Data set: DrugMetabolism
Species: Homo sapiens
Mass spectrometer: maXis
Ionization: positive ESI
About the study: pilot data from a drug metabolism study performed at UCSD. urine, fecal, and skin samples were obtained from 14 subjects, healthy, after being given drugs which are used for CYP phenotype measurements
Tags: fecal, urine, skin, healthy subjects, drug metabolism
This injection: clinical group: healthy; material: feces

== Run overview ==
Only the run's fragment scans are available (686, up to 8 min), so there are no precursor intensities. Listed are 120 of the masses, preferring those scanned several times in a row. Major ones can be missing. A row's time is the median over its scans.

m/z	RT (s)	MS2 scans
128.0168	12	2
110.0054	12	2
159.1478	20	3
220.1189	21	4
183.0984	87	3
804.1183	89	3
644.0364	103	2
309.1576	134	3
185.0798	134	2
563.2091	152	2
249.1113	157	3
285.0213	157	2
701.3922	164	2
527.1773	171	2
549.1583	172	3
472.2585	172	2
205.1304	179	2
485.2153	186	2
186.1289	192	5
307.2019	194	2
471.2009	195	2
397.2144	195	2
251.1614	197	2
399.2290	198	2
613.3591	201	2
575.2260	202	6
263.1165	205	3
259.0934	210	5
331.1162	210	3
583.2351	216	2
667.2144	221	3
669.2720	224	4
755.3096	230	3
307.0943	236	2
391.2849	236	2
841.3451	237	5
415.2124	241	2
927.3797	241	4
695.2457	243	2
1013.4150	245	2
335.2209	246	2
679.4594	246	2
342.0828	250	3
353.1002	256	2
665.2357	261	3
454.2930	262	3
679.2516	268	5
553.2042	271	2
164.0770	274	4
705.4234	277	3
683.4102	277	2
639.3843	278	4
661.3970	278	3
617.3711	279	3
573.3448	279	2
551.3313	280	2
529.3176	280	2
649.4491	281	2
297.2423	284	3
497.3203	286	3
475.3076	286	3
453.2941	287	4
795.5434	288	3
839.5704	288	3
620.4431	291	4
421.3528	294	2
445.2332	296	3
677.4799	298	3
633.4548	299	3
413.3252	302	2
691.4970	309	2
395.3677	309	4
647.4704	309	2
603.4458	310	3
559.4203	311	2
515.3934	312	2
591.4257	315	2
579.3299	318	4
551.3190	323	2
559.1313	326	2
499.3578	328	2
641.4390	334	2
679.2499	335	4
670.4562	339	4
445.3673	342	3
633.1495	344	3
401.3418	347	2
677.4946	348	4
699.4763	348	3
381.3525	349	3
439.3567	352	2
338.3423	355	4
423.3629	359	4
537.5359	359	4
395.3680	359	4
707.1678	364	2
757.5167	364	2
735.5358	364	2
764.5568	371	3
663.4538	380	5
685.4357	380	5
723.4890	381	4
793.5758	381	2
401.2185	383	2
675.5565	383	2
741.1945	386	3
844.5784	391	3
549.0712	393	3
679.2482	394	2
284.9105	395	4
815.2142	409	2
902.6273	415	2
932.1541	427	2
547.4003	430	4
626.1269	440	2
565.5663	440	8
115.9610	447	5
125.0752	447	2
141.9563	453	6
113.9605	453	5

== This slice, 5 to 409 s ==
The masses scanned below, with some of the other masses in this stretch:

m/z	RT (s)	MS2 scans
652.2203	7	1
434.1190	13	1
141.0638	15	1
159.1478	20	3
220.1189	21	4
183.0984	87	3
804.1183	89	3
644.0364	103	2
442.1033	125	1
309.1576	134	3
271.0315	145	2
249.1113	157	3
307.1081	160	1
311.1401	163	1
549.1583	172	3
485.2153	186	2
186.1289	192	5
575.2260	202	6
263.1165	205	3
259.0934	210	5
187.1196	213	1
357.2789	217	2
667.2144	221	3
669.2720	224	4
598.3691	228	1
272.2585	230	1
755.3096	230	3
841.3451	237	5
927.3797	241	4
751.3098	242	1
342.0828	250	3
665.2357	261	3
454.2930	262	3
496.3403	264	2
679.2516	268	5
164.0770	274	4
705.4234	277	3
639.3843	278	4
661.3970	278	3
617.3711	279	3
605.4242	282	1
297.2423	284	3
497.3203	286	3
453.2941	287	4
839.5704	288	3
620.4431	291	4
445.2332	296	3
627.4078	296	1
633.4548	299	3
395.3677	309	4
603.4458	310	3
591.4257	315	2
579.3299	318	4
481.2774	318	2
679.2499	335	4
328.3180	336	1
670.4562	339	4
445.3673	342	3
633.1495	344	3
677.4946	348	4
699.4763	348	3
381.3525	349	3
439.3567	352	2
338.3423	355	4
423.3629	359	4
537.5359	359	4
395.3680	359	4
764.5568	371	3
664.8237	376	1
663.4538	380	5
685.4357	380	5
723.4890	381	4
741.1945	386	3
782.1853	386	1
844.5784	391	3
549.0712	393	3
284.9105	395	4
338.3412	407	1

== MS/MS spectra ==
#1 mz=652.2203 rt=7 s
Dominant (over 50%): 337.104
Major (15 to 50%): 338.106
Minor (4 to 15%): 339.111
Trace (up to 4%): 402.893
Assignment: The ion is C36H36NaO10+. What was isolated is the M+1 isotope of that ion. Confidence 0.91.

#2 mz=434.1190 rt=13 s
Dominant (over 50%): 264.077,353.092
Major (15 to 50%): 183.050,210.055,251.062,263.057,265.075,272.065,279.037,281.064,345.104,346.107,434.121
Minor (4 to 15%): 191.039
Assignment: Tentative formulas, best first: C20H24N3O4S2+ 0.17. Neutral losses: C6H10O5 to 272.065.

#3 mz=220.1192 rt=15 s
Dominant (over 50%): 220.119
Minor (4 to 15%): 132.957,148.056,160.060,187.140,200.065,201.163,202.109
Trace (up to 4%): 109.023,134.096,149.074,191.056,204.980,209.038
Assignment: The ion is C10H14N5O+. A better scan would help confirm this.

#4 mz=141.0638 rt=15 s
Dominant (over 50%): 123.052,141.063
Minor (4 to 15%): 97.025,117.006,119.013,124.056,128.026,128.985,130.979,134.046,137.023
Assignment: C4H10N2NaO2+; most likely C4H10N2O2 as [M+Na]+. No structure assigned. A better scan would help confirm this. Confidence 0.89.
Ranked candidates for C4H10N2O2 [M+Na]+: 2,4-Diaminobutyric acid, NCCC(N)C(=O)O, p=32%; none of these, p=68%

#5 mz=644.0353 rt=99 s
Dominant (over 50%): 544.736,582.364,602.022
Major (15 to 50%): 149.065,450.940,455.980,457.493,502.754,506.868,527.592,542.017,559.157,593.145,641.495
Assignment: Neutral losses: C2H2O to 602.022.

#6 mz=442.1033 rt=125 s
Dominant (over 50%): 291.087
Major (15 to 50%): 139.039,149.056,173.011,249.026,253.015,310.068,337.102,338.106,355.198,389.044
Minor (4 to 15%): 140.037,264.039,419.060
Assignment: No confident match or formula.

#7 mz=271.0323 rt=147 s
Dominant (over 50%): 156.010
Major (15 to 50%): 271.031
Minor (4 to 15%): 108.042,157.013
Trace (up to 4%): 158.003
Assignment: Neutral formula C9H10N4O2S2 ([M+H]+); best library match sulfamethizole, SMILES Cc1nnc(NS(=O)(=O)c2ccc(N)cc2)s1.

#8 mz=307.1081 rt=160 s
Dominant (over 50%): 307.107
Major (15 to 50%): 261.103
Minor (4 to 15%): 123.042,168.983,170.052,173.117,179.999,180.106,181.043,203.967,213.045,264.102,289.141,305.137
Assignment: Best ion formula, uncertain: C18H15N2O3+. A better scan would help confirm this.

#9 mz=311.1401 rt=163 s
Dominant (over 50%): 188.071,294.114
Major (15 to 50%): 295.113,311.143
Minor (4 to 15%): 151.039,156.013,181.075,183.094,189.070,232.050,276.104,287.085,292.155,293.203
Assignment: Fragments: 294.114 C18H16NO3+, 188.071 C11H10NO2+. Best ion formula, uncertain: C18H19N2O3+. Confidence 0.55.

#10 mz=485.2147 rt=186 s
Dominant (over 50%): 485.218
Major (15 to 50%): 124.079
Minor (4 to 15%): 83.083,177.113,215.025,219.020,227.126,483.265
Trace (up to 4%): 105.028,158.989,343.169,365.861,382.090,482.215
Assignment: The ion is C25H34NaO8+. Another ion of the same compound would help confirm this.

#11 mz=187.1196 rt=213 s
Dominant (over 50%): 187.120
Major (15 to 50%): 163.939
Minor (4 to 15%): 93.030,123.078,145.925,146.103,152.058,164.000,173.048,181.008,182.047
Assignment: The ion is C10H16N2Na+. Another ion of the same compound would help confirm this.

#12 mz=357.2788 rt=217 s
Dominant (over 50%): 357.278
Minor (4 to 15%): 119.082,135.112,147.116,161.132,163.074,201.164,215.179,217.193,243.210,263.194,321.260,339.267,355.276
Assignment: The ion is C24H37O2+. Confidence 0.97.

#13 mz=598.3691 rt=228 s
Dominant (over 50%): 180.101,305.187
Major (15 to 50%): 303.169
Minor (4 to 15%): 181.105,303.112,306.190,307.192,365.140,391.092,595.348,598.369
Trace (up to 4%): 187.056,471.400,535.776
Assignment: [M+H]+ of C33H48N4O6; best candidate, uncertain: Stercobilinogen, CCC1C(=O)NC(Cc2[nH]c(Cc3[nH]c(CC4NC(=O)C(C)C4CC)c(C)c3CCC(=O)O)c(CCC(=O)O)c2C)C1C. What was isolated is the M+1 isotope of that ion. Confidence 0.64.

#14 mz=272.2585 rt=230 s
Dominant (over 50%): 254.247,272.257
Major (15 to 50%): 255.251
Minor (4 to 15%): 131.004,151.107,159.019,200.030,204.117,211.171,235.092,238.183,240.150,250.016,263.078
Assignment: The ion is C16H34NO2+. Confidence 0.92.
Ranked candidates for C16H33NO2 [M+H]+: 3-dehydrohexadecasphinganine, CCCCCCCCCCCCCC(=O)C(N)CO, p=10%; none of these, p=90%

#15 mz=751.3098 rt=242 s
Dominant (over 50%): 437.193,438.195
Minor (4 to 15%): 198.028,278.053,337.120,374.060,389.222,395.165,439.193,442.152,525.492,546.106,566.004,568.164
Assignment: Unassigned.

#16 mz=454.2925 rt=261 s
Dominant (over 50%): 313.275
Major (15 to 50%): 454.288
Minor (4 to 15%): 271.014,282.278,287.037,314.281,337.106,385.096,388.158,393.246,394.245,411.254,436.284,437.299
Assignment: Peaks explained: 436.284 C21H43NO6P+, 313.275 C19H37O3+. LPE 16:0, C21H44NO7P, [M+H]+; lysophosphatidylethanolamine by its class-specific fragments.

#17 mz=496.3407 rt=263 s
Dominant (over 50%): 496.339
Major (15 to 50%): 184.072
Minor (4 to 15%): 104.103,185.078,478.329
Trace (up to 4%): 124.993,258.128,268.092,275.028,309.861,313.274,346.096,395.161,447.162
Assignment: Fragment formulas: 478.329 C24H49NO6P+, 313.274 C19H37O3+, 184.072 C5H15NO4P+. The ion is C24H51NO7P+. Confidence 0.99.

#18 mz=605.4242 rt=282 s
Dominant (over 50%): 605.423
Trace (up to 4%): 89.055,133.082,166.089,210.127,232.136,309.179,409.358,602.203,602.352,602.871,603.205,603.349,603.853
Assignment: Best ion formula, uncertain: C30H62NaO10+.

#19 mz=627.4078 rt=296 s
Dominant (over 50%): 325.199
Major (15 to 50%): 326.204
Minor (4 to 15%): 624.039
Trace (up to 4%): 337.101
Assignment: Best ion formula, uncertain: C32H60NaO10+. Confidence 0.87.

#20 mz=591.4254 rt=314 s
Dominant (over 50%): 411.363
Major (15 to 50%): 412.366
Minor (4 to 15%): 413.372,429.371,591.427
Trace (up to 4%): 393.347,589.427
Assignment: Assigned ions: 429.371 C29H49O2+, 413.372 C29H49O+, 411.363 C29H47O+. C35H59O7+; most likely C35H58O7 as [M+H]+. No structure assigned. Confidence 0.95.
Ranked candidates for C35H58O7 [M+H]+: CCC(CCC(C)C1CCC2C3C(=O)C=C4CC(OC5OC(CO)C(O)C(O)C5O)CCC4(C)C3CCC12C)C(C)C, p=47%; none of these, p=53%

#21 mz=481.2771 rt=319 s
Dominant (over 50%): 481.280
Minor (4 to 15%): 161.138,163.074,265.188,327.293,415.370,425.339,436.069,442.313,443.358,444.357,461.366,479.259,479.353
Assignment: By mass alone: 161.138 C6H17N4O+.

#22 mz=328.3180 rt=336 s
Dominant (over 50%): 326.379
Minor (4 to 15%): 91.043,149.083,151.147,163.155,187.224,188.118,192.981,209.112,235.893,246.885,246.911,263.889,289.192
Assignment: Best ion formula, uncertain: C20H42NO2+. A better scan would help confirm this. Some main peaks are unassigned, so the spectrum may be mixed.

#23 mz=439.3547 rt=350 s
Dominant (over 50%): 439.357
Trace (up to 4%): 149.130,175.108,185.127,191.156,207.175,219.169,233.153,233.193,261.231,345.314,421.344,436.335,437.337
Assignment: The ion is C30H47O2+. A better scan would help confirm this.

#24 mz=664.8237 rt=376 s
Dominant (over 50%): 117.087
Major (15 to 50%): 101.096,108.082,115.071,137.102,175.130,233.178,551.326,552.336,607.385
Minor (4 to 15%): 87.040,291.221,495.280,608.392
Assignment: No annotation.

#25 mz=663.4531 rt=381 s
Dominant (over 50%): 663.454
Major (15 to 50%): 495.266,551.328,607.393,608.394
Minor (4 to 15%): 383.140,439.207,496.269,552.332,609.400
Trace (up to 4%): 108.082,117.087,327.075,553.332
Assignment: Fragment formulas: 607.393 C38H56O4P+, 551.328 C34H48O4P+, 495.266 C30H40O4P+. [M+H]+ of Tris(2,4-di-tert-butylphenyl)phosphate (C42H63O4P); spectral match. CC(C)(C)c1ccc(OP(=O)(Oc2ccc(C(C)(C)C)cc2C(C)(C)C)Oc2ccc(C(C)(C)C)cc2C(C)(C)C)c(C(C)(C)C)c1

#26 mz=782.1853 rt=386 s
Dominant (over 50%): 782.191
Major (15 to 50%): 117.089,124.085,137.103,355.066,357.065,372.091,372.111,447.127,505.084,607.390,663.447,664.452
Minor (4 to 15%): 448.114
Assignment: Unknown.

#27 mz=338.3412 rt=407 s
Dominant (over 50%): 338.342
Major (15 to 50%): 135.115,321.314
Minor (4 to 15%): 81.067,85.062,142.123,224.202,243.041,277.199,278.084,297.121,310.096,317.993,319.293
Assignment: Peaks explained: 321.314 C22H41O+, 224.202 C14H26NO+, 142.123 C8H16NO+, 135.115 C10H15+. Best ion formula, uncertain: C22H44NO+.

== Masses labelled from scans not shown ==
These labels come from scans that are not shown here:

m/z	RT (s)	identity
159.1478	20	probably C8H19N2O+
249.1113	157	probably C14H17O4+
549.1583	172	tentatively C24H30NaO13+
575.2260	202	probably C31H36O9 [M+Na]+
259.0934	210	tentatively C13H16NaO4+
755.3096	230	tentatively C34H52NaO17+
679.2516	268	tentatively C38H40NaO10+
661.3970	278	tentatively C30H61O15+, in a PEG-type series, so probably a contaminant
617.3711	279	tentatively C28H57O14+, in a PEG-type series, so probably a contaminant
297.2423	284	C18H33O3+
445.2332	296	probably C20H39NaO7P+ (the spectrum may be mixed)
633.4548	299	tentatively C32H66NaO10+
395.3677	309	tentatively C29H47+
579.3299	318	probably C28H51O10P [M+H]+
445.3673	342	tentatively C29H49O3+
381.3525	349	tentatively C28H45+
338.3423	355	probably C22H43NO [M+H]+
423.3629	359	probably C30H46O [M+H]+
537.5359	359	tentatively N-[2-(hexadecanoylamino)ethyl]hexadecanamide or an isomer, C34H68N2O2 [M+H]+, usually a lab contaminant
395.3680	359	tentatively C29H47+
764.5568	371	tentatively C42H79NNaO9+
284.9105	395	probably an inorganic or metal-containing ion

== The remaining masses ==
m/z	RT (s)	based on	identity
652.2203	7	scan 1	perhaps an isotope peak of C36H36NaO10+
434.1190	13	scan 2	not assigned
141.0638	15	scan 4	probably C4H10N2O2 [M+Na]+
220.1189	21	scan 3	probably C10H14N5O+
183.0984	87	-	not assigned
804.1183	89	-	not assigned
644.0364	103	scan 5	not assigned
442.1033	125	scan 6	not assigned
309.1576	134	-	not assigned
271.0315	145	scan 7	putatively sulfamethizole, C9H10N4O2S2 [M+H]+, often an added standard
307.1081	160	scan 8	tentatively C18H15N2O3+
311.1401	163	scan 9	tentatively C18H19N2O3+
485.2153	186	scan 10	probably C25H34NaO8+
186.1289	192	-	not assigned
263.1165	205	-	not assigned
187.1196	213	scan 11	probably C10H16N2Na+
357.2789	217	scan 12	C24H37O2+
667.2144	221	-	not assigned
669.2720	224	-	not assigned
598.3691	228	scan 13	perhaps an isotope peak of C33H49N4O6+
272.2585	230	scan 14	C16H34NO2+
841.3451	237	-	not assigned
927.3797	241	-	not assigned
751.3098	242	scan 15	not assigned
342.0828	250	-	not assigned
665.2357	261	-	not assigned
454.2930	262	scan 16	LPE 16:0, C21H44NO7P [M+H]+
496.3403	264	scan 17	C24H51NO7P+
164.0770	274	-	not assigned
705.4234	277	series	likely an ethoxylated polymer, one of a series with steps of C2H4O
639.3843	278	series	likely an ethoxylated polymer, one of a series with steps of C2H4O
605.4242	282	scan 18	tentatively C30H62NaO10+
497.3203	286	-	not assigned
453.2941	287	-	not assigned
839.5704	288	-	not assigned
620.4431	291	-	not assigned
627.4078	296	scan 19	tentatively C32H60NaO10+
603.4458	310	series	likely an ethoxylated polymer, one of a series with steps of C2H4O
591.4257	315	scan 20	probably C35H58O7 [M+H]+
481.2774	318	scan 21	not assigned
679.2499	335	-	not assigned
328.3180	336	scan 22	tentatively C20H42NO2+ (the spectrum may be mixed)
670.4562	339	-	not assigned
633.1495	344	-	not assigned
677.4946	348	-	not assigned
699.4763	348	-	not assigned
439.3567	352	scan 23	probably C30H47O2+
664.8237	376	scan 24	not assigned
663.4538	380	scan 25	putatively Tris(2,4-di-tert-butylphenyl)phosphate, C42H63O4P [M+H]+, usually a lab contaminant
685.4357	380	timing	probably [M+Na]+ of the molecule that gives 663.4538 (putatively Tris(2,4-di-tert-butylphenyl)phosphate), usually a lab contaminant
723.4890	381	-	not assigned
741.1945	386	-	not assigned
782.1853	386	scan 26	not assigned
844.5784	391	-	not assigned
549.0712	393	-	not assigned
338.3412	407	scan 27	tentatively C22H44NO+

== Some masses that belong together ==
- At 380 s, 2 masses probably come from one molecule, putatively Tris(2,4-di-tert-butylphenyl)phosphate (C42H63O4P), usually a lab contaminant: 663.4538 [M+H]+ and 685.4357 [M+Na]+.